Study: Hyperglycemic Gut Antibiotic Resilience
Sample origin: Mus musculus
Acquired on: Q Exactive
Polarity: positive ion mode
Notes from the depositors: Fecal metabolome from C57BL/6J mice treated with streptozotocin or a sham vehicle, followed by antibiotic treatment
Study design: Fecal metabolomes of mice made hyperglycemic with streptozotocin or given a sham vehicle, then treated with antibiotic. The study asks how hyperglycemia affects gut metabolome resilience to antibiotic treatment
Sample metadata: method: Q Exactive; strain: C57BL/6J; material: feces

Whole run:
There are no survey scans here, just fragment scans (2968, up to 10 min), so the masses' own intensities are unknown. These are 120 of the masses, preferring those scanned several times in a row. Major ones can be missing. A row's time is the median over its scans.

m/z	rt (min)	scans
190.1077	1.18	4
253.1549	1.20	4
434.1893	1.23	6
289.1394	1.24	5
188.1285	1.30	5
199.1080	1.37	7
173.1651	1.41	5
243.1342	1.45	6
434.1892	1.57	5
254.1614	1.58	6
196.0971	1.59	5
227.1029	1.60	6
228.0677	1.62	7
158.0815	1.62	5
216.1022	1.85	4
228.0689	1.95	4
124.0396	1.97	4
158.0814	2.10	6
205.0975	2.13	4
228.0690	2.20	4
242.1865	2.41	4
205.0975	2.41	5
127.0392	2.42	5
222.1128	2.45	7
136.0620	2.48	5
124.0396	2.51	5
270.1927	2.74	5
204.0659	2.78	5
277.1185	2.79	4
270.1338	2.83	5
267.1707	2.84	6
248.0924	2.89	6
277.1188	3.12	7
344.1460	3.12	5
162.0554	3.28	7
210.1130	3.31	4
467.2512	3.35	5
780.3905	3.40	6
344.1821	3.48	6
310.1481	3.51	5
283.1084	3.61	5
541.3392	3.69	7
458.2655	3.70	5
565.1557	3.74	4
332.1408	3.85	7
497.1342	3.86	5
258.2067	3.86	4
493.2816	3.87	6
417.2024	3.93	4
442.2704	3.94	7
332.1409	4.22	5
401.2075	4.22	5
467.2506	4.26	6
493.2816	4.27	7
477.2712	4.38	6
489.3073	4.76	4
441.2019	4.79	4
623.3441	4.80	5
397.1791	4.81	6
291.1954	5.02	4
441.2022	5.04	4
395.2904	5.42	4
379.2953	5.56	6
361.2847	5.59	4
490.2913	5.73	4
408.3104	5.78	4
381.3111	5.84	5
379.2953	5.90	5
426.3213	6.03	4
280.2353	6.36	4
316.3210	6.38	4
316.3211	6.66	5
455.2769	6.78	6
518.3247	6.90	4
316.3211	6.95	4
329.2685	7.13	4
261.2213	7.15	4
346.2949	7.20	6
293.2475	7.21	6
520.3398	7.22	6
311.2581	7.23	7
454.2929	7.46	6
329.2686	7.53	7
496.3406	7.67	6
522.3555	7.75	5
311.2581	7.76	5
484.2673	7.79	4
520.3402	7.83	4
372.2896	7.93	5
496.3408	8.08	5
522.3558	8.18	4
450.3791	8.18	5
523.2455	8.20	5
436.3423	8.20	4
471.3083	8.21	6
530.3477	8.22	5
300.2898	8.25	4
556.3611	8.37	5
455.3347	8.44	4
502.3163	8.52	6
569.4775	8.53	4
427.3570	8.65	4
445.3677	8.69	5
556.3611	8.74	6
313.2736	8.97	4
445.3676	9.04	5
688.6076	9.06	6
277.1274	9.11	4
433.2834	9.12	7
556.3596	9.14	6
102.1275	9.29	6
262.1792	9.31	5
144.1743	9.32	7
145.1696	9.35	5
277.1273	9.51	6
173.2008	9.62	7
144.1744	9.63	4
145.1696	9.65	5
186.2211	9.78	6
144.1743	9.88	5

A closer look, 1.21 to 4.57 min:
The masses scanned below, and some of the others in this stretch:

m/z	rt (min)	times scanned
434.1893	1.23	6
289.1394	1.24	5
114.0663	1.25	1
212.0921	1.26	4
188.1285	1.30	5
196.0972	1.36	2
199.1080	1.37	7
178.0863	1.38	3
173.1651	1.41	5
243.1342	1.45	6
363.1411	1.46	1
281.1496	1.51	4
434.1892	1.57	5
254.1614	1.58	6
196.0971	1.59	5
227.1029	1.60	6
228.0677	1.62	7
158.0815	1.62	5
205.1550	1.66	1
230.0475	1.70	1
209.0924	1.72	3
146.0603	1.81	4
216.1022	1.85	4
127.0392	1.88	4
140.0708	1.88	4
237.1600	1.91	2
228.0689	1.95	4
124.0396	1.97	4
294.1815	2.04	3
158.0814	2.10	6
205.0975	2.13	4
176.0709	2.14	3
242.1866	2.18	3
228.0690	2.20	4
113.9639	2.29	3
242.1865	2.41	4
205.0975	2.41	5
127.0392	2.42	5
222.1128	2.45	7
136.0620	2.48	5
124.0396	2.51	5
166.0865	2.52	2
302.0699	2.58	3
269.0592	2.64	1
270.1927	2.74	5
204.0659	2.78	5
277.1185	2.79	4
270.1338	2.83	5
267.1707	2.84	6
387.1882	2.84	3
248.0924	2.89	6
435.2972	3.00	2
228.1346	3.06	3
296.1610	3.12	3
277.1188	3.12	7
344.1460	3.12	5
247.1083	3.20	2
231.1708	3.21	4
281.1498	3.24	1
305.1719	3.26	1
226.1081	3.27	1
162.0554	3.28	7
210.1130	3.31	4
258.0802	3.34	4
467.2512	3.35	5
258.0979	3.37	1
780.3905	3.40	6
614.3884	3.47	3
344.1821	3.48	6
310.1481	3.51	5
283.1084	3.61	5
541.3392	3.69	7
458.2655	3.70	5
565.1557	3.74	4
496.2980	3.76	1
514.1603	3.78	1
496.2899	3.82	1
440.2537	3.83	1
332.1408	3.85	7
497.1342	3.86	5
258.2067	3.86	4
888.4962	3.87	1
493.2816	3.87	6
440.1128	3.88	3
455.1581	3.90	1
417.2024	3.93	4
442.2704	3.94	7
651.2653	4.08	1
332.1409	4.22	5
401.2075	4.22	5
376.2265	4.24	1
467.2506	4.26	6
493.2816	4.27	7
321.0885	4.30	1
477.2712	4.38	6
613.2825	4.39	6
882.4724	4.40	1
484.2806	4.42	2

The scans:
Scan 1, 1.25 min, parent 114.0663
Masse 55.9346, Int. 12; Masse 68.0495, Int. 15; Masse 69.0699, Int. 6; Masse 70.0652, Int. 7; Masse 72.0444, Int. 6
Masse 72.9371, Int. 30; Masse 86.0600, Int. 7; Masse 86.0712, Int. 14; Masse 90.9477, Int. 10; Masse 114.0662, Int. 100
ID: Ion formula probably C4H8N3O+.

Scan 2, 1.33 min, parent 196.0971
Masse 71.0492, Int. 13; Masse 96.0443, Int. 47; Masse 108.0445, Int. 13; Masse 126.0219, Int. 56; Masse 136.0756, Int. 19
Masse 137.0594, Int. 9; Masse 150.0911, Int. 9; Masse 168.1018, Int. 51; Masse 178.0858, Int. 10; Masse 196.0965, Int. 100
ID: Ion formula probably C10H14NO3+.
Assigned peaks:
71.0492 C4H7O+
96.0443 C5H6NO+
108.0445 C6H6NO+
136.0756 C8H10NO+
137.0594 C8H9O2+
150.0911 C9H12NO+
168.1018 C9H14NO2+
178.0858 C10H12NO2+
196.0965 C10H14NO3+ precursor

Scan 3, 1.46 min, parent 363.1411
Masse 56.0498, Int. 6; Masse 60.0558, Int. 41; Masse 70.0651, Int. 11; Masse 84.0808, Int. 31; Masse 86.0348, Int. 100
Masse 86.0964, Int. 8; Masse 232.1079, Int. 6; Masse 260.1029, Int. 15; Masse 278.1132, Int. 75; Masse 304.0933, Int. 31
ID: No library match. No formula scored well. Fragments with one fitting formula: 86.0964 C5H12N+, 84.0808 C5H10N+, 70.0651 C4H8N+, 56.0498 C3H6N+. Commonly read as 84.0808 (lysine or pipecolate immonium), though other structures fit.

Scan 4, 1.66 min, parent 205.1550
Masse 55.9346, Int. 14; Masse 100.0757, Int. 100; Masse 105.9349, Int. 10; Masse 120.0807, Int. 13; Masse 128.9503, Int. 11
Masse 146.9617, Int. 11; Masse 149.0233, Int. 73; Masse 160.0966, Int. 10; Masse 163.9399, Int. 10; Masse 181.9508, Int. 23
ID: Ion formula probably C9H21N2O3+. Some main peaks are unassigned, so the spectrum may be mixed.

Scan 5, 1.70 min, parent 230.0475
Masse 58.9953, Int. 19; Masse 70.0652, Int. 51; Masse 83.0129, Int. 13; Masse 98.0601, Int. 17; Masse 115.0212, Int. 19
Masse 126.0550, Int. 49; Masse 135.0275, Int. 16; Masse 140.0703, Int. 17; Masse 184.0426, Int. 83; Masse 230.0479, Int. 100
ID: Ion formula probably C9H12NO4S+.
Assigned peaks:
58.9953 C2H3S+
70.0652 C4H8N+
83.0129 C4H3O2+
98.0601 C5H8NO+
115.0212 C5H7OS+
126.0550 C6H8NO2+
140.0703 C7H10NO2+
184.0426 C8H10NO2S+
230.0479 C9H12NO4S+ precursor

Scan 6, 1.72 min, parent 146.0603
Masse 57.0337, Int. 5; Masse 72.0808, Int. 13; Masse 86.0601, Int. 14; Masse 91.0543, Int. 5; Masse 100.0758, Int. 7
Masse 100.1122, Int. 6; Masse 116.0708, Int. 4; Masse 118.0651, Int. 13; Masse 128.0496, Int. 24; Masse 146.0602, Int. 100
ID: The ion is C9H8NO+.

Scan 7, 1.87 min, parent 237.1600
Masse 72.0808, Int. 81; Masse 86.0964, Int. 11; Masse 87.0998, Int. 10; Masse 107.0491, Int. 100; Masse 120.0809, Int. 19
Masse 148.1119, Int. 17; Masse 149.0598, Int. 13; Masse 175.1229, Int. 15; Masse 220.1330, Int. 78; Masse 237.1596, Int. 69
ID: [M+H]+ of C13H20N2O2; best candidate, uncertain: N-(4-aminobutyl)-3-(4-hydroxyphenyl)propanimidic acid, NCCCCNC(=O)CCc1ccc(O)cc1.
Assigned peaks:
72.0808 C4H10N+
86.0964 C5H12N+
107.0491 C7H7O+
120.0809 C8H10N+
148.1119 C10H14N+
149.0598 C9H9O2+
175.1229 C11H15N2+
220.1330 C13H18NO2+
237.1596 C13H21N2O2+ precursor
Possible structures for C13H20N2O2 [M+H]+ (probability):
0.60 N-(4-aminobutyl)-3-(4-hydroxyphenyl)propanimidic acid, NCCCCNC(=O)CCc1ccc(O)cc1
0.04 N-(4-aminobutyl)-3-(2-hydroxyphenyl)propanamide, NCCCCNC(=O)CCc1ccccc1O
0.36 something else

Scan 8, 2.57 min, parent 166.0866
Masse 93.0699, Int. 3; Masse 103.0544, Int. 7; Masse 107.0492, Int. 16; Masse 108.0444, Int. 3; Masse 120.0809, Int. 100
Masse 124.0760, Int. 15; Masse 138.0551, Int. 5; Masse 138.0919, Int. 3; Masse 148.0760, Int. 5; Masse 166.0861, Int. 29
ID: [M+H]+ of C9H11NO2, probably Phenylalanine, NC(Cc1ccccc1)C(=O)O.
Assigned peaks:
103.0544 C8H7+
107.0492 C7H7O+
120.0809 C8H10N+ phenylalanine immonium
124.0760 C7H10NO+
138.0551 C7H8NO2+
148.0760 C9H10NO+
166.0861 C9H12NO2+ precursor
Possible structures for C9H11NO2 [M+H]+ (probability):
0.82 Phenylalanine, NC(Cc1ccccc1)C(=O)O
0.18 something else

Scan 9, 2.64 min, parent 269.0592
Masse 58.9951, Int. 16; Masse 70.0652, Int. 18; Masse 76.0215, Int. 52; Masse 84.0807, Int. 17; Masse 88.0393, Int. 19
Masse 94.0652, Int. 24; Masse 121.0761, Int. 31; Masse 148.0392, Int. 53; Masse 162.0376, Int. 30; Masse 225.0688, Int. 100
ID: C11H13N2O4S+; most likely C11H12N2O4S as [M+H]+. No structure assigned.
Assigned peaks:
58.9951 C2H3S+
70.0652 C4H8N+
76.0215 C2H6NS+
84.0807 C5H10N+
88.0393 C3H6NO2+
94.0652 C6H8N+
121.0761 C7H9N2+
148.0392 C8H6NO2+
162.0376 C9H8NS+
225.0688 C10H13N2O2S+

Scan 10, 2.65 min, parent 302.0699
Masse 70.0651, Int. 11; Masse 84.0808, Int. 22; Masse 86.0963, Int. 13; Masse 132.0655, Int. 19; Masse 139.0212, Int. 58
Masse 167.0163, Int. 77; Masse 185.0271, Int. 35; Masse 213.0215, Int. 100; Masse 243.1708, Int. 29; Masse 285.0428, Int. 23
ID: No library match. Ranked ion formulas (unconfirmed): C12H16NO6S+ 0.88. Assuming C12H16NO6S+: fragment formulas: 285.0428 C12H13O6S+, 213.0215 C9H9O4S+, 185.0271 C8H9O3S+, 167.0163 C8H7O2S+, 139.0212 C7H7OS+. Mass differences fit NH3 to 285.0428.

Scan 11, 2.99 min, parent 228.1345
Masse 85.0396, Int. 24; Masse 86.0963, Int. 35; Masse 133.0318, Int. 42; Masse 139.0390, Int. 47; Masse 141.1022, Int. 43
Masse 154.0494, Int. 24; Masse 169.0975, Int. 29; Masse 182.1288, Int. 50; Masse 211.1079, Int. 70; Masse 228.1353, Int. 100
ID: Ion formula probably C10H18N3O3+.
Assigned peaks:
85.0396 C3H5N2O+
86.0963 C5H12N+
139.0390 C7H7O3+
141.1022 C7H13N2O+
154.0494 C7H8NO3+
169.0975 C8H13N2O2+
182.1288 C9H16N3O+
211.1079 C10H15N2O3+
228.1353 C10H18N3O3+ precursor

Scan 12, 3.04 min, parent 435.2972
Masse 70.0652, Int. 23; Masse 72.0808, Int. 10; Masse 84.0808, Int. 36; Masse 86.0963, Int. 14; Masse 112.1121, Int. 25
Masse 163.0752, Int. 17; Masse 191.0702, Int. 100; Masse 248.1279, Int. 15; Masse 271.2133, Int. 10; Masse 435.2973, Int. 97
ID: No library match. Ranked ion formulas (unconfirmed): C23H39N4O4+ 0.38. Fragments with one fitting formula: 112.1121 C7H14N+, 86.0963 C5H12N+, 84.0808 C5H10N+, 72.0808 C4H10N+, 70.0652 C4H8N+. Commonly read as 84.0808 (lysine or pipecolate immonium), 70.0652 (proline immonium), though other structures fit.

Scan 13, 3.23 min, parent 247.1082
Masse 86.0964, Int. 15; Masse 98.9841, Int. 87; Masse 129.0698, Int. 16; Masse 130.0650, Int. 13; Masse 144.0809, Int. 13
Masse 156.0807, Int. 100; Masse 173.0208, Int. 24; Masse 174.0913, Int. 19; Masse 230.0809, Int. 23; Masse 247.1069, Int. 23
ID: C13H15N2O3+; most likely C13H14N2O3 as [M+H]+. No structure assigned.
Assigned peaks:
129.0698 C10H9+
130.0650 C9H8N+
144.0809 C10H10N+
156.0807 C11H10N+
174.0913 C11H12NO+
230.0809 C13H12NO3+
247.1069 C13H15N2O3+ precursor
Possible structures for C13H14N2O3 [M+H]+ (probability):
0.30 O=C(O)C1Cc2c([nH]c3ccccc23)C(CO)N1
0.04 N-Acetyltryptophan, CC(=O)NC(Cc1c[nH]c2ccccc12)C(=O)O
0.66 something else

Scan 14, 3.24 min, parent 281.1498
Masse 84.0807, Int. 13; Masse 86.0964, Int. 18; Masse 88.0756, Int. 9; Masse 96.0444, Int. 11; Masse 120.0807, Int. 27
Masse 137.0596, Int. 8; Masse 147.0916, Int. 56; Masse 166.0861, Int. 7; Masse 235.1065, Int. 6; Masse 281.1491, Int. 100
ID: Ion formula probably C14H21N2O4+.
Assigned peaks:
84.0807 C5H10N+
86.0964 C5H12N+
88.0756 C4H10NO+
96.0444 C5H6NO+
120.0807 C8H10N+
137.0596 C8H9O2+
147.0916 C9H11N2+
166.0861 C9H12NO2+
281.1491 C14H21N2O4+ precursor
Possible structures for C14H20N2O4 [M+H]+ (probability):
0.13 Cc1cc2ncn(CC(O)C(O)C(O)CO)c2cc1C (in silico)
0.87 something else

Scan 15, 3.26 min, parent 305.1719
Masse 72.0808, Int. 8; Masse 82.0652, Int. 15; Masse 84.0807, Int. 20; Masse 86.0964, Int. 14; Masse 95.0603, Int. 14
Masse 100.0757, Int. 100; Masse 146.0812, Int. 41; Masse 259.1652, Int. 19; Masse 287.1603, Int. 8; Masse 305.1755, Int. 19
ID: C13H25N2O6+; most likely C13H24N2O6 as [M+H]+. No structure assigned. Class: Carboxylic acids and derivatives.
Assigned peaks:
72.0808 C4H10N+
82.0652 C5H8N+
84.0807 C5H10N+
86.0964 C5H12N+
95.0603 C5H7N2+
100.0757 C5H10NO+
146.0812 C6H12NO3+
259.1652 C12H23N2O4+
287.1603 C13H23N2O5+

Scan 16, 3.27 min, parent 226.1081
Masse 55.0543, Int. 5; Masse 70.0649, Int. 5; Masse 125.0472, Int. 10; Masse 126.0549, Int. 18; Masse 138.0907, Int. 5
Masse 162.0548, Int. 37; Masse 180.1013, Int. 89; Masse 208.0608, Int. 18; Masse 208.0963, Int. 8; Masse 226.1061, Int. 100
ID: C11H16NO4+; most likely C11H15NO4 as [M+H]+. No structure assigned.
Assigned peaks:
55.0543 C4H7+
70.0649 C4H8N+
125.0472 C6H7NO2+•
126.0549 C6H8NO2+
138.0907 C8H12NO+
162.0548 C9H8NO2+
180.1013 C10H14NO2+
208.0963 C11H14NO3+
226.1061 C11H16NO4+ precursor

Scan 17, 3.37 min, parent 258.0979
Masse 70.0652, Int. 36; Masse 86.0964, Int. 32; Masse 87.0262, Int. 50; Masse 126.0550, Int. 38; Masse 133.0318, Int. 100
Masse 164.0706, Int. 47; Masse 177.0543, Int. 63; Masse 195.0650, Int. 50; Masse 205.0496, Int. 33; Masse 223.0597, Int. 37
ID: Ion formula probably C11H16NO6+.
Assigned peaks:
164.0706 C9H10NO2+
177.0543 C10H9O3+
195.0650 C10H11O4+
205.0496 C11H9O4+
223.0597 C11H11O5+

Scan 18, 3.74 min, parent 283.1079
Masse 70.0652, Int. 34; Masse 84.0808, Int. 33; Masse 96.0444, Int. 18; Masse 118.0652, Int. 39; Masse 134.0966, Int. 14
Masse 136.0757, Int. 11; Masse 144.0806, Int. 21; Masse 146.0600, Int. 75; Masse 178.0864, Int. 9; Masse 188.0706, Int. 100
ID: The ion is C16H15N2O3+. A better scan would help confirm this.
Assigned peaks:
70.0652 C4H8N+
96.0444 C5H6NO+
118.0652 C8H8N+
136.0757 C8H10NO+
144.0806 C10H10N+
146.0600 C9H8NO+
178.0864 C10H12NO2+
188.0706 C11H10NO2+
Possible structures for C16H15N2O3 [M]+ (probability):
0.18 O=C(O)C(Cc1c[nH]c2ccccc12)[n+]1cccc(O)c1 (in silico)
0.82 something else

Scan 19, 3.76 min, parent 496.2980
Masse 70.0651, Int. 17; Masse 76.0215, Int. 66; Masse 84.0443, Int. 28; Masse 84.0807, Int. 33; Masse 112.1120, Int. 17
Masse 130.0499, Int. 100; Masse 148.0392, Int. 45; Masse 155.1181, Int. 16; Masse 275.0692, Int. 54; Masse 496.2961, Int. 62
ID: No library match. No formula scored well. Fragments with one fitting formula: 155.1181 C8H15N2O+, 130.0499 C5H8NO3+, 112.1120 C7H14N+, 84.0807 C5H10N+, 84.0443 C4H6NO+, 70.0651 C4H8N+. Commonly read as 84.0807 (lysine or pipecolate immonium), 84.0443 (glutamate or glutamine fragment), 70.0651 (proline immonium), though other structures fit.

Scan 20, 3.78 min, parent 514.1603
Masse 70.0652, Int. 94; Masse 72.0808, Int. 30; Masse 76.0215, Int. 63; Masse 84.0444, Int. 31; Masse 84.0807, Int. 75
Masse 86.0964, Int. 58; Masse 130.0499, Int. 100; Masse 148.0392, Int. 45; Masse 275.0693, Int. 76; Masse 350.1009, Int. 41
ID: Ion formula probably C20H28N5O9S+. Another ion of the same compound would help confirm this.
Assigned peaks:
70.0652 C4H8N+
72.0808 C4H10N+
76.0215 C2H6NS+
84.0444 C4H6NO+
84.0807 C5H10N+
86.0964 C5H12N+
130.0499 C5H8NO3+
148.0392 C8H6NO2+
350.1009 C12H20N3O7S+

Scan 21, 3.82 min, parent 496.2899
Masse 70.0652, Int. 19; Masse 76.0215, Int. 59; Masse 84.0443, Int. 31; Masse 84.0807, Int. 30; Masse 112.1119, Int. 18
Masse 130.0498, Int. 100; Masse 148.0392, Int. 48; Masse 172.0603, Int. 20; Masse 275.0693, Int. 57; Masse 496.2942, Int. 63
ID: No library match. No formula scored well. Fragments with one fitting formula: 130.0498 C5H8NO3+, 112.1119 C7H14N+, 84.0807 C5H10N+, 84.0443 C4H6NO+, 70.0652 C4H8N+. Commonly read as 84.0807 (lysine or pipecolate immonium), 84.0443 (glutamate or glutamine fragment), 70.0652 (proline immonium), though other structures fit.

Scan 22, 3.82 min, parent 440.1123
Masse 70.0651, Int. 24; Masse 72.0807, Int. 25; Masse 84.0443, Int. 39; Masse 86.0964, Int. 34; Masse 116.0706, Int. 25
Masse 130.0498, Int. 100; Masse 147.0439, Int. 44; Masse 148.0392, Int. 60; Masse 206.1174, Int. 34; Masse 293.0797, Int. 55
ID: C18H22N3O8S+; most likely C18H21N3O8S as [M+H]+. No structure assigned. Class: Carboxylic acids and derivatives.
Assigned peaks:
70.0651 C4H8N+
72.0807 C4H10N+
84.0443 C4H6NO+
86.0964 C5H12N+
116.0706 C5H10NO2+
130.0498 C5H8NO3+
147.0439 C9H7O2+
148.0392 C8H6NO2+
206.1174 C12H16NO2+
293.0797 C10H17N2O6S+
Possible structures for C18H21N3O8S [M+H]+ (probability):
0.12 CC(=O)NC(CCC(=O)NC(CSC(=O)c1ccccc1NC=O)C(=O)O)C(=O)O (in silico)
0.88 something else

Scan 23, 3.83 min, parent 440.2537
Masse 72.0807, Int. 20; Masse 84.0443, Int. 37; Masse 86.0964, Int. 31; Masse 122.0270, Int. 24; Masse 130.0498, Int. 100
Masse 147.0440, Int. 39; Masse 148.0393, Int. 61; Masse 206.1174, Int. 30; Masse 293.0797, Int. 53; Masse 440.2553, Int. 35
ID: C25H34N3O4+; most likely C25H33N3O4 as [M+H]+. No structure assigned. A better scan would help confirm this.
Assigned peaks:
72.0807 C4H10N+
84.0443 C4H6NO+
86.0964 C5H12N+
130.0498 C5H8NO3+
147.0440 C9H7O2+
148.0393 C8H6NO2+
206.1174 C12H16NO2+
440.2553 C25H34N3O4+ precursor

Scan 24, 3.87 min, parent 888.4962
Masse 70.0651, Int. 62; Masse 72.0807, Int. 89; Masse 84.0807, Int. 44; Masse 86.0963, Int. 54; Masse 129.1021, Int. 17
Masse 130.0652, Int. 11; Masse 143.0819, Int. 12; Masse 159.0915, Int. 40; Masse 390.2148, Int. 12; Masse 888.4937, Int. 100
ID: Ion formula probably C41H66N11O11+.
Assigned peaks:
70.0651 C4H8N+
72.0807 C4H10N+
84.0807 C5H10N+
86.0963 C5H12N+
129.1021 C6H13N2O+
130.0652 C9H8N+
143.0819 C6H11N2O2+
159.0915 C10H11N2+
888.4937 C41H66N11O11+ precursor

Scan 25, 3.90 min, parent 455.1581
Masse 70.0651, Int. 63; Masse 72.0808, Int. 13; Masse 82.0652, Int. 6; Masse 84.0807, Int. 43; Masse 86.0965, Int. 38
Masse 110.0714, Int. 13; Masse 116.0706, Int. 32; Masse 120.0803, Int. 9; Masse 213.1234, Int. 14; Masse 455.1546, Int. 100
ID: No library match. No formula scored well. Fragments with one fitting formula: 120.0803 C8H10N+, 116.0706 C5H10NO2+, 110.0714 C5H8N3+, 86.0965 C5H12N+, 84.0807 C5H10N+, 82.0652 C5H8N+, 72.0808 C4H10N+, 70.0651 C4H8N+. Commonly read as 110.0714 (histidine immonium), 86.0965 (leucine or isoleucine immonium), 84.0807 (lysine or pipecolate immonium), though other structures fit.

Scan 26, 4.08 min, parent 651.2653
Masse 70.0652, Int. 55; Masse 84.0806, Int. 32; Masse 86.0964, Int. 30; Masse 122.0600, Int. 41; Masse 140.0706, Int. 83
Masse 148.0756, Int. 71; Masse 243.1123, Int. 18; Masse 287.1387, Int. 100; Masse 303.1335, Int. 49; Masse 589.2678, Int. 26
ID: Ion formula probably C33H39N4O10+.
Assigned peaks:
70.0652 C4H8N+
84.0806 C5H10N+
86.0964 C5H12N+
122.0600 C7H8NO+
140.0706 C7H10NO2+
148.0756 C9H10NO+
243.1123 C14H15N2O2+
287.1387 C16H19N2O3+
303.1335 C16H19N2O4+
589.2678 C32H37N4O7+

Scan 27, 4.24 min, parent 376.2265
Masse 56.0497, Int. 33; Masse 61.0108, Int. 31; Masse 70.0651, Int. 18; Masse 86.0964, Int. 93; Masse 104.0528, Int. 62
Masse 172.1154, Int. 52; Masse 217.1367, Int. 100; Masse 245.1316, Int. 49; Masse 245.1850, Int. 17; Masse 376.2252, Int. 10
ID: C17H34N3O4S+; most likely C17H33N3O4S as [M+H]+. No structure assigned. A better scan would help confirm this.
Assigned peaks:
56.0497 C3H6N+
61.0108 C2H5S+
70.0651 C4H8N+
86.0964 C5H12N+
104.0528 C4H10NS+
172.1154 C9H18NS+
217.1367 C10H21N2OS+
245.1316 C11H21N2O2S+
245.1850 C12H25N2O3+
376.2252 C17H34N3O4S+ precursor

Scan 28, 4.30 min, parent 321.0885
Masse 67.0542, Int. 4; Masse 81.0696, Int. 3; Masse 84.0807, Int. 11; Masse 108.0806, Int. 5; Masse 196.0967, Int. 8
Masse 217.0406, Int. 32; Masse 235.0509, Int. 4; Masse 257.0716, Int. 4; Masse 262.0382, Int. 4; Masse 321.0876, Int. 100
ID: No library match. Ranked ion formulas (unconfirmed): C15H14FN2O5+ 0.13. Mass differences fit CH2O2 + H2O to 257.0716. Fragments with one fitting formula: 108.0806 C7H10N+, 84.0807 C5H10N+, 81.0696 C6H9+, 67.0542 C5H7+. Commonly read as 84.0807 (lysine or pipecolate immonium), though other structures fit.

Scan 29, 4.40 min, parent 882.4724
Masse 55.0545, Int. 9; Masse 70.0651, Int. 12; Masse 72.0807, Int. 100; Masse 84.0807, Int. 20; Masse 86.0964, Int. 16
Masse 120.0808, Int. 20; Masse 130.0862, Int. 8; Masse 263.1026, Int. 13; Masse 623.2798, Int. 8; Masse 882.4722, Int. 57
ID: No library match. No formula scored well. Fragments with one fitting formula: 130.0862 C6H12NO2+, 120.0808 C8H10N+, 86.0964 C5H12N+, 84.0807 C5H10N+, 72.0807 C4H10N+, 70.0651 C4H8N+, 55.0545 C4H7+. Commonly read as 120.0808 (phenylalanine immonium), 86.0964 (leucine or isoleucine immonium), 84.0807 (lysine or pipecolate immonium), though other structures fit.

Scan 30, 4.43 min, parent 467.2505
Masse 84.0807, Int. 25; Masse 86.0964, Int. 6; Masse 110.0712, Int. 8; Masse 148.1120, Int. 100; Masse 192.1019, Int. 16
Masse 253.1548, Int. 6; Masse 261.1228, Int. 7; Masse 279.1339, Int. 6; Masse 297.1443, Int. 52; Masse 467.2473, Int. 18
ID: Ion formula probably C22H35N4O7+.
Assigned peaks:
84.0807 C5H10N+
86.0964 C5H12N+
110.0712 C5H8N3+
148.1120 C10H14N+
192.1019 C11H14NO2+
253.1548 C13H21N2O3+
261.1228 C14H17N2O3+
279.1339 C14H19N2O4+
297.1443 C14H21N2O5+
467.2473 C22H35N4O7+ precursor

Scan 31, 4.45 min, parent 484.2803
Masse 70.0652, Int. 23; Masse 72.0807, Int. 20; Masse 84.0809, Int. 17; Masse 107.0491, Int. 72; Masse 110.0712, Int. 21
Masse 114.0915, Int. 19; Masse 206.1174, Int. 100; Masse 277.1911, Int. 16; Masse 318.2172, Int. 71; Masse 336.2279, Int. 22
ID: [M+H]+ of C27H37N3O5; best candidate, uncertain: CC(=O)NCCCCN(CCCNC(=O)CCc1ccc(O)cc1)C(=O)CCc1ccc(O)cc1.
Assigned peaks:
70.0652 C4H8N+
72.0807 C4H10N+
84.0809 C5H10N+
107.0491 C7H7O+
110.0712 C5H8N3+
114.0915 C6H12NO+
206.1174 C12H16NO2+
277.1911 C16H25N2O2+
318.2172 C18H28N3O2+
336.2279 C18H30N3O3+
Possible structures for C27H37N3O5 [M+H]+ (probability):
0.63 CC(=O)NCCCCN(CCCNC(=O)CCc1ccc(O)cc1)C(=O)CCc1ccc(O)cc1
0.37 something else

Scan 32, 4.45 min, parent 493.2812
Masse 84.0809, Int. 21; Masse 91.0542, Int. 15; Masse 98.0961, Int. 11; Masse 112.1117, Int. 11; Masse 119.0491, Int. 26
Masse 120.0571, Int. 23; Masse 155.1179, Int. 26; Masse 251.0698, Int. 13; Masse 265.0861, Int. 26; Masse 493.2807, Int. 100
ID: C28H37N4O4+; most likely C28H36N4O4 as [M+H]+. No structure assigned.
Assigned peaks:
84.0809 C5H10N+
91.0542 C7H7+
98.0961 C6H12N+
112.1117 C7H14N+
119.0491 C8H7O+
120.0571 C8H8O+•
155.1179 C8H15N2O+
251.0698 C16H11O3+
265.0861 C17H13O3+
493.2807 C28H37N4O4+ precursor
Possible structures for C28H36N4O4 [M+H]+ (probability):
0.24 O=C1C2c3cc(ccc3OC2c2ccc(O)cc2)C2CC(O)=NCCCN1CCCCNCCCN2
0.20 O=C1CC2NCCCNCCCCN(CCCN1)C(=O)C=Cc1ccc(O)c(c1)Oc1ccc2cc1
0.06 O=C1CC2NCCCNCCCCN(CCCN1)C(=O)C1c3c(cccc32)OC1c1ccc(O)cc1
0.03 O=C1CC2NCCCCNCCCN(CCCN1)C(=O)C1c3cc2ccc3OC1c1ccc(O)cc1
0.47 something else

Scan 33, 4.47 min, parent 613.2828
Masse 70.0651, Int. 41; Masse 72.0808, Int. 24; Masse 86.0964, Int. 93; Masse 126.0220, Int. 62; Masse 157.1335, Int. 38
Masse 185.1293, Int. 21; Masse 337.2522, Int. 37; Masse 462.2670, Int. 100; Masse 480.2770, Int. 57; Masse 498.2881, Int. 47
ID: The ion is C26H49N2O10S2+.
Assigned peaks:
70.0651 C4H8N+
72.0808 C4H10N+
86.0964 C5H12N+
126.0220 C2H8NO3S+
157.1335 C8H17N2O+
185.1293 C9H17N2O2+

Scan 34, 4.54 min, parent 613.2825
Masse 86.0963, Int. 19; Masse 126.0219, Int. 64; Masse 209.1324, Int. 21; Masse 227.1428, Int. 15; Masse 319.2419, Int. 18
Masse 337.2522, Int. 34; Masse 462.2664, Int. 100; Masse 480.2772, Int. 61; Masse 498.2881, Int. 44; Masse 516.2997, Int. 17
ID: Tentatively 3-Sulfocholyltaurine, CC(CCC(=O)NCCS(=O)(=O)O)C1CCC2C3C(O)CC4CC(OS(=O)(=O)O)CCC4(C)C3CC(O)C12C or a related isomer (C26H45NO10S2, [M+NH4]+).
Assigned peaks:
86.0963 C5H12N+
126.0219 C2H8NO3S+
227.1428 C16H19O+
516.2997 C26H46NO7S+
Possible structures for C26H45NO10S2 [M+NH4]+ (probability):
0.26 3-Sulfocholyltaurine, CC(CCC(=O)NCCS(=O)(=O)O)C1CCC2C3C(O)CC4CC(OS(=O)(=O)O)CCC4(C)C3CC(O)C12C
0.16 CC(CCC(=O)NCCS(=O)(=O)O)C1CCC2C3C(OS(=O)(=O)O)CC4CC(O)CCC4(C)C3CC(O)C12C
0.58 something else

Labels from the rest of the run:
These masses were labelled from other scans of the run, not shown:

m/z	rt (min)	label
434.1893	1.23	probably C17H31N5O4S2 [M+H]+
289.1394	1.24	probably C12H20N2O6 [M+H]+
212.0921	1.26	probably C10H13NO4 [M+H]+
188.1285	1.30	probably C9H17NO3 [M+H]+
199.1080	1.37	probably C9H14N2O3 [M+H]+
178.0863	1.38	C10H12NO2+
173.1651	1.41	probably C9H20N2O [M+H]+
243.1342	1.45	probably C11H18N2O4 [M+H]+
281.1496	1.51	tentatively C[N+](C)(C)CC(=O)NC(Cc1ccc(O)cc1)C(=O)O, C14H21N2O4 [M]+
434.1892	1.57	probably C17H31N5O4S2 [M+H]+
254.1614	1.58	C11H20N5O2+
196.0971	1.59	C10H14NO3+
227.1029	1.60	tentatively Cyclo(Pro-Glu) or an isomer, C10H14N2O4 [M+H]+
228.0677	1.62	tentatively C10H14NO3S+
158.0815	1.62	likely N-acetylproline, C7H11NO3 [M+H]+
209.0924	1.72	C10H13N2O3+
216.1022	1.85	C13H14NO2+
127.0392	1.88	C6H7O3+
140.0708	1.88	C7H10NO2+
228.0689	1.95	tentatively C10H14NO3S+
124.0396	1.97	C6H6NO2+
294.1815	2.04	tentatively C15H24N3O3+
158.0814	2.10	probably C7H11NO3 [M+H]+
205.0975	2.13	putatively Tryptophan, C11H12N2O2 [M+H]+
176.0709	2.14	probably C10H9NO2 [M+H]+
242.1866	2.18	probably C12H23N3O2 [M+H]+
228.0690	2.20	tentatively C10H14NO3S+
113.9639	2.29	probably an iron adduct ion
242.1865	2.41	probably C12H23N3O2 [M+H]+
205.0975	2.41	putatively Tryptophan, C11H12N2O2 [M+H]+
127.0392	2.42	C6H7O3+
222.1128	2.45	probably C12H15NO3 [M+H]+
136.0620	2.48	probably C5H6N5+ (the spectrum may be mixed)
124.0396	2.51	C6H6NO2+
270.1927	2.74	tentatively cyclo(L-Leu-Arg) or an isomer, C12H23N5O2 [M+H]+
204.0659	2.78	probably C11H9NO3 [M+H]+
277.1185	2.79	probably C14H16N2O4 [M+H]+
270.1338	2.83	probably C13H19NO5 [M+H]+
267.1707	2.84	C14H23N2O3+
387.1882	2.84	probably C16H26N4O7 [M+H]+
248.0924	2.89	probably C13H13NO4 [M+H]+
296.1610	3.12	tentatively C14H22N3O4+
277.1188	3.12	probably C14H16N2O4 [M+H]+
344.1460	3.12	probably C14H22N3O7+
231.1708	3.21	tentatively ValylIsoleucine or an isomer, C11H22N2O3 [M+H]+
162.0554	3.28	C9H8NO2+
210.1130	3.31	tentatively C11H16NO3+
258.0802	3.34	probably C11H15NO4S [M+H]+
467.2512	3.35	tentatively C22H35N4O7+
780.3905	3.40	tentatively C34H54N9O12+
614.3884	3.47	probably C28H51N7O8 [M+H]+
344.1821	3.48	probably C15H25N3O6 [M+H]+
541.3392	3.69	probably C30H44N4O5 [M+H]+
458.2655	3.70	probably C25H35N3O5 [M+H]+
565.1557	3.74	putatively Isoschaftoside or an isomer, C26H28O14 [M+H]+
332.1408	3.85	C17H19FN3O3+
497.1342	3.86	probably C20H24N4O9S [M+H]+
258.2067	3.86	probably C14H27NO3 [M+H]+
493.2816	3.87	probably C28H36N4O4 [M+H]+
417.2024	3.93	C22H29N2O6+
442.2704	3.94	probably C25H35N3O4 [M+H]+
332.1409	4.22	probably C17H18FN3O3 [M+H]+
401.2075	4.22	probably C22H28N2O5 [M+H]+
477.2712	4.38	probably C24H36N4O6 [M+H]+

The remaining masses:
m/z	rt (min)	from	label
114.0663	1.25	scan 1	tentatively C4H8N3O+
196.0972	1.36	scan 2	tentatively C10H14NO3+
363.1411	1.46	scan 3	unassigned
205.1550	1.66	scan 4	tentatively C9H21N2O3+ (the spectrum may be mixed)
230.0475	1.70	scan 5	tentatively C9H12NO4S+
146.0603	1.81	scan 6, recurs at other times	probably C9H8NO+ (perhaps background, or a peak's tail)
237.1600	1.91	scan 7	tentatively N-(4-aminobutyl)-3-(4-hydroxyphenyl)propanimidic acid, C13H20N2O2 [M+H]+
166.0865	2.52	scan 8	likely Phenylalanine, C9H11NO2 [M+H]+
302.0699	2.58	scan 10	unassigned
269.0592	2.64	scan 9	probably C11H12N2O4S [M+H]+
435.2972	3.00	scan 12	unassigned
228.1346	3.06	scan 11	tentatively C10H18N3O3+
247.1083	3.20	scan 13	probably C13H14N2O3 [M+H]+
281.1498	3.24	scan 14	tentatively C14H21N2O4+
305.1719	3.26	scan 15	probably C13H24N2O6 [M+H]+
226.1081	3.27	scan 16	probably C11H15NO4 [M+H]+
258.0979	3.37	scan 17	tentatively C11H16NO6+
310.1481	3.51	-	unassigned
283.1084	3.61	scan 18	probably C16H15N2O3+
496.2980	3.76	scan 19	unassigned
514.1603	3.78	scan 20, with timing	probably [M+NH4]+ of the molecule that gives 497.1342 (C20H24N4O9S)
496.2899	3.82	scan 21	unassigned
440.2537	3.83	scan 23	probably C25H33N3O4 [M+H]+
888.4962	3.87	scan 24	tentatively C41H66N11O11+
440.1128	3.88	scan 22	probably C18H21N3O8S [M+H]+
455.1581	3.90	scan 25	unassigned
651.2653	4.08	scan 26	tentatively C33H39N4O10+
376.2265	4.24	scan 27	probably C17H33N3O4S [M+H]+
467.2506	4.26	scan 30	tentatively C22H35N4O7+
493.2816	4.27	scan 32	probably C28H36N4O4 [M+H]+
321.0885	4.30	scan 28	unassigned
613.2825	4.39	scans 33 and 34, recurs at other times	tentatively 3-Sulfocholyltaurine or an isomer, C26H45NO10S2 [M+NH4]+ (perhaps background, or a peak's tail)
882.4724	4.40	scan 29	unassigned
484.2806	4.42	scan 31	tentatively CC(=O)NCCCCN(CCCNC(=O)CCc1ccc(O)cc1)C(=O)CCc1ccc(O)cc1, C27H37N3O5 [M+H]+

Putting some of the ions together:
- At 3.86 min, 2 masses probably come from one molecule, C20H24N4O9S: 497.1342 [M+H]+ and 514.1603 [M+NH4]+.